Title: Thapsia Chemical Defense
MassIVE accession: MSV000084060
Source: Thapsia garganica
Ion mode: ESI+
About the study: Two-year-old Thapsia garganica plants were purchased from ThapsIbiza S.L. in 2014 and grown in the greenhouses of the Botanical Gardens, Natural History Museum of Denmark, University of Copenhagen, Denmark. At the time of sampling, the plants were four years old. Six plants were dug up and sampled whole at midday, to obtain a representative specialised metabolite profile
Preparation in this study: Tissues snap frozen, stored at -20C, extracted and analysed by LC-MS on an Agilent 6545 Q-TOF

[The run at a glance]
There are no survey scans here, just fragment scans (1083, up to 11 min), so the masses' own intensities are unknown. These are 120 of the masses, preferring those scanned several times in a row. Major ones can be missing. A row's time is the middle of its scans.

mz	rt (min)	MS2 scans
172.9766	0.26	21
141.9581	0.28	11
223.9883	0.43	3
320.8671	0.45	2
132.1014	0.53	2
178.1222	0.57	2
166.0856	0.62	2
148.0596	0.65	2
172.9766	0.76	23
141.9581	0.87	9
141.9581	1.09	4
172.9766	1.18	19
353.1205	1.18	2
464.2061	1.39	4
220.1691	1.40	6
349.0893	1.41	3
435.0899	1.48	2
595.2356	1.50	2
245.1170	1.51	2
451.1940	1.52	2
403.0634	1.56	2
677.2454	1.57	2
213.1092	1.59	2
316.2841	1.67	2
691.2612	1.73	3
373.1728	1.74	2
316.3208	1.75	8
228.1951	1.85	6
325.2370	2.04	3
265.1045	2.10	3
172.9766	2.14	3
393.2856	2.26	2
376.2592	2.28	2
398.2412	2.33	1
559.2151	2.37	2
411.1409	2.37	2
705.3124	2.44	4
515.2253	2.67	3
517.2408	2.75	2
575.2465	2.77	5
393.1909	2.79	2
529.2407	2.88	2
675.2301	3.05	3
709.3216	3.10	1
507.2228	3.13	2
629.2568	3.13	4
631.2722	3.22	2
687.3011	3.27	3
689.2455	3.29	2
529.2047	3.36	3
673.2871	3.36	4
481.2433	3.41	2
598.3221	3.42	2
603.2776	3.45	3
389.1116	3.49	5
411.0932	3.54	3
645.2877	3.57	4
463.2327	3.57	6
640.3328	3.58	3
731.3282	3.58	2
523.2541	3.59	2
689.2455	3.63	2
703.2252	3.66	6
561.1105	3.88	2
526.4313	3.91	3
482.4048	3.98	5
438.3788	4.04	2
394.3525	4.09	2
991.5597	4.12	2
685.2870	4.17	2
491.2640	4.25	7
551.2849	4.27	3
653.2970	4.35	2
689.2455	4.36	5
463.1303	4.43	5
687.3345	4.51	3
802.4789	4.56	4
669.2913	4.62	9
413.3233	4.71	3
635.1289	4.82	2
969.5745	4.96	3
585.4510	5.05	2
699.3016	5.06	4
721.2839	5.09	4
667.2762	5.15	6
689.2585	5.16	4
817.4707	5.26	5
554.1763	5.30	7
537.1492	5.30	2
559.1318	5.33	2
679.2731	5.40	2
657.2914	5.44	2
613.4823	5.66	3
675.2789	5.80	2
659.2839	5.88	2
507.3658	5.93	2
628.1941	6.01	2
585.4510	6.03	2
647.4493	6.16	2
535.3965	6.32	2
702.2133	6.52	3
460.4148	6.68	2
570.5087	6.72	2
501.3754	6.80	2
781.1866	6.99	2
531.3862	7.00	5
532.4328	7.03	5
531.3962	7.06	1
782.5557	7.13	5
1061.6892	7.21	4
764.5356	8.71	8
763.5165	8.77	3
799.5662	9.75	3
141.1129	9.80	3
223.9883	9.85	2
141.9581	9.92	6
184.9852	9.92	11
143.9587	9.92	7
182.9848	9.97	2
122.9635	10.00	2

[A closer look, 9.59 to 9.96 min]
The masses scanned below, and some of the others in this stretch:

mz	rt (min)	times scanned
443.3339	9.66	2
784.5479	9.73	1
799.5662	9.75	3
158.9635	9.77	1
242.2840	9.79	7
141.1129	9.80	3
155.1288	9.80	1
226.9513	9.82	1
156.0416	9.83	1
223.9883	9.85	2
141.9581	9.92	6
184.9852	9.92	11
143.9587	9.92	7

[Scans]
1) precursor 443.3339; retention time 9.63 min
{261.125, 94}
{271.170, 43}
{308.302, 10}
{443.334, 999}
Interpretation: Ion formula probably C23H48NaO6+. A better scan would help confirm this.

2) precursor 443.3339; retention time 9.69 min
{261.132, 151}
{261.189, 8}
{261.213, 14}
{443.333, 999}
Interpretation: Ion C23H48NaO6+, likely [M+Na]+ of C23H48O6; structure open. Confidence 0.78. Class: Organooxygen compounds.
Fragment ions: m/z 261.132 C10H22NaO6+ | m/z 443.333 C23H48NaO6+ (precursor)
Candidates for C23H48O6 [M+Na]+, with the chance of each: CCCCCCCCCCCC(C)OCCOCCOCCOCCOCCO (in silico) (7%) | 2-[2-[2-[2-(2-tridecoxyethoxy)ethoxy]ethoxy]ethoxy]ethanol, CCCCCCCCCCCCCOCCOCCOCCOCCOCCO (7%) | CCCCCCCCCC(CCC)OCCOCCOCCOCCOCCO (4%) | something else (82%)

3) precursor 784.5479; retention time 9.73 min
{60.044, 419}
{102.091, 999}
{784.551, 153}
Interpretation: Ion formula probably C43H79NO9P+.
Fragment ions: m/z 60.044 C2H6NO+ | m/z 102.091 C5H12NO+ | m/z 784.551 C43H79NO9P+ (precursor)

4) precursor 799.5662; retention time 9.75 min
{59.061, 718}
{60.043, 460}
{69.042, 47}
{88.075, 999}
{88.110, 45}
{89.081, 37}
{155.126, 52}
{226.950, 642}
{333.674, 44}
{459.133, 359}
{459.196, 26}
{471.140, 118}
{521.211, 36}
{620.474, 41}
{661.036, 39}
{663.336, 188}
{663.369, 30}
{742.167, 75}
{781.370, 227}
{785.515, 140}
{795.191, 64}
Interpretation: Fragments with one fitting formula: 88.075 C4H10NO+, 60.043 C2H6NO+, 59.061 C2H7N2+. No confident formula. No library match.

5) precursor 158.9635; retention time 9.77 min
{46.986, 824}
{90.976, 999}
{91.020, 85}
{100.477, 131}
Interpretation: Likely salt cluster ion. A better scan would help confirm this. Confidence 0.65.

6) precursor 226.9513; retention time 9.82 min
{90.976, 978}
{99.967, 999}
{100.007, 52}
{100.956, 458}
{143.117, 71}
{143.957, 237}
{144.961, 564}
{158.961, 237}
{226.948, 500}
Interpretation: Likely salt cluster ion. A better scan would help confirm this. Confidence 0.95.

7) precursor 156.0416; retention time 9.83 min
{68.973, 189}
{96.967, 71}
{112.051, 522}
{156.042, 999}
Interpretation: Composition C3H11NO4P+; not identified further. A better scan would help confirm this. Confidence 0.97.

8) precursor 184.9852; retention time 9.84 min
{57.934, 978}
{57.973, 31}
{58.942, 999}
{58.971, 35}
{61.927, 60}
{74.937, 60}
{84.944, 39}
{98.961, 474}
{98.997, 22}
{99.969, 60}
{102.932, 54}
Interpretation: Likely inorganic or metal-containing ion. Confidence 0.80.

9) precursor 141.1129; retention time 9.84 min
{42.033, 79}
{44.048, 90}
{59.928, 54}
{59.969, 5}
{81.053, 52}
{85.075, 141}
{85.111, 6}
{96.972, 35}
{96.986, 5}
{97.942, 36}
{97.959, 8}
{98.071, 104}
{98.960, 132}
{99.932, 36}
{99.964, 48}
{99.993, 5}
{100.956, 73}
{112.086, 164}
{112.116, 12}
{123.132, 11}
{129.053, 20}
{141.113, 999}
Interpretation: [M+H]+ of C6H12N4; a weak lead is Methenamine, C1N2CN3CN1CN(C2)C3 or something close to it.

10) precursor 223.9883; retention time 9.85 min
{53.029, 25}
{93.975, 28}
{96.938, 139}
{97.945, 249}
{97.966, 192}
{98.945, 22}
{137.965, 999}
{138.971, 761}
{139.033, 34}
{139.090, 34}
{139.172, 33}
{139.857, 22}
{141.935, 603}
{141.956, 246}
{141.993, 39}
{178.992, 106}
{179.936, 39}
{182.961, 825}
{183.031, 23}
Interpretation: Likely inorganic or metal-containing ion. Confidence 0.80.

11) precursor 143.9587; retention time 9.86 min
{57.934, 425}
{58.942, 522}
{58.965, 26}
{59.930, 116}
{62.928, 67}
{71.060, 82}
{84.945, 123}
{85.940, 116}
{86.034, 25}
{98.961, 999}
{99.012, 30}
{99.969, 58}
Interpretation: Likely inorganic or metal-containing ion. Confidence 0.80.

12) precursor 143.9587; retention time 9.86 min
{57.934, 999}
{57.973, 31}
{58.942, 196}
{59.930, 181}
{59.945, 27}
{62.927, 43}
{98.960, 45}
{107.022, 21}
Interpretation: Likely inorganic or metal-containing ion. Confidence 0.80.

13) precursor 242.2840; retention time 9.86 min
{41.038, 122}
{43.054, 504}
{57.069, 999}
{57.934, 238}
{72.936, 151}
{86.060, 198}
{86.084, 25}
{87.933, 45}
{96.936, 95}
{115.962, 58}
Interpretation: Composition C16H36N+; not identified further. Confidence 0.98. Class: Organonitrogen compounds. A better scan would help confirm this.
Fragment ions: m/z 41.038 C3H5+ | m/z 43.054 C3H7+ | m/z 57.069 C4H9+

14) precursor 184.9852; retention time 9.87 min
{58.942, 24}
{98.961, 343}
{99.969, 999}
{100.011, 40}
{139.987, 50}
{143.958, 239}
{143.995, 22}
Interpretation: Likely inorganic or metal-containing ion. Confidence 0.80.

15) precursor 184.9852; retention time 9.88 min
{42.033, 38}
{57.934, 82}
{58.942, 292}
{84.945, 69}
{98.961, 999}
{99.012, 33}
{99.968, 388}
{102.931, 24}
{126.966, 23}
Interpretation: Likely inorganic or metal-containing ion. Confidence 0.80.

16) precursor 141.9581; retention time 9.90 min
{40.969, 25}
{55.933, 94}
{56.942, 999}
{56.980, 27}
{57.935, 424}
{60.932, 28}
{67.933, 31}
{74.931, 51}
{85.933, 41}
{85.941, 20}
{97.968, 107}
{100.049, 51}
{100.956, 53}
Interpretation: Likely inorganic or metal-containing ion. Confidence 0.80.

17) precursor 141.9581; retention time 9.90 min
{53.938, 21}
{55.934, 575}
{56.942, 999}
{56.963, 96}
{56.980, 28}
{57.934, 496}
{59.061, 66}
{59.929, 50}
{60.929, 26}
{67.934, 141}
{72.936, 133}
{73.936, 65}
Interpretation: Likely inorganic or metal-containing ion. Confidence 0.80.

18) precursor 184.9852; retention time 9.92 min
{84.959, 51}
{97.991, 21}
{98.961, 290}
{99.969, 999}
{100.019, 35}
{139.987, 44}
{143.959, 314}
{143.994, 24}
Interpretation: Likely inorganic or metal-containing ion. Confidence 0.80.

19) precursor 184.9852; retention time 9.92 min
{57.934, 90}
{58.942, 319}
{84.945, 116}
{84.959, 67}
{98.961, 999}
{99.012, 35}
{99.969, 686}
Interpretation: Likely inorganic or metal-containing ion. Confidence 0.80.

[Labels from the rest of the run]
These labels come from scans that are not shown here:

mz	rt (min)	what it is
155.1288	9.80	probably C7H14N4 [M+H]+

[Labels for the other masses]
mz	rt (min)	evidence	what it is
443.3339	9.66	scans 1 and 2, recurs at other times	probably C23H48O6 [M+Na]+ (perhaps background, or a peak's tail)
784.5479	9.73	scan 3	tentatively C43H79NO9P+
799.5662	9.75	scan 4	unknown
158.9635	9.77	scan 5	probably a salt cluster ion
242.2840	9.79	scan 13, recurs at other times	probably C16H36N+ (perhaps background, or a peak's tail)
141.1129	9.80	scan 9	tentatively Methenamine or an isomer, C6H12N4 [M+H]+, usually a lab contaminant
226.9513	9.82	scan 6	probably a salt cluster ion
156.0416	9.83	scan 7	probably C3H11NO4P+
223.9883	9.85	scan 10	probably an inorganic or metal-containing ion
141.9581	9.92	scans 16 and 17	probably an inorganic or metal-containing ion
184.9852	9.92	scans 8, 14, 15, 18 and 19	probably an inorganic or metal-containing ion
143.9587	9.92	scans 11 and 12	probably an inorganic or metal-containing ion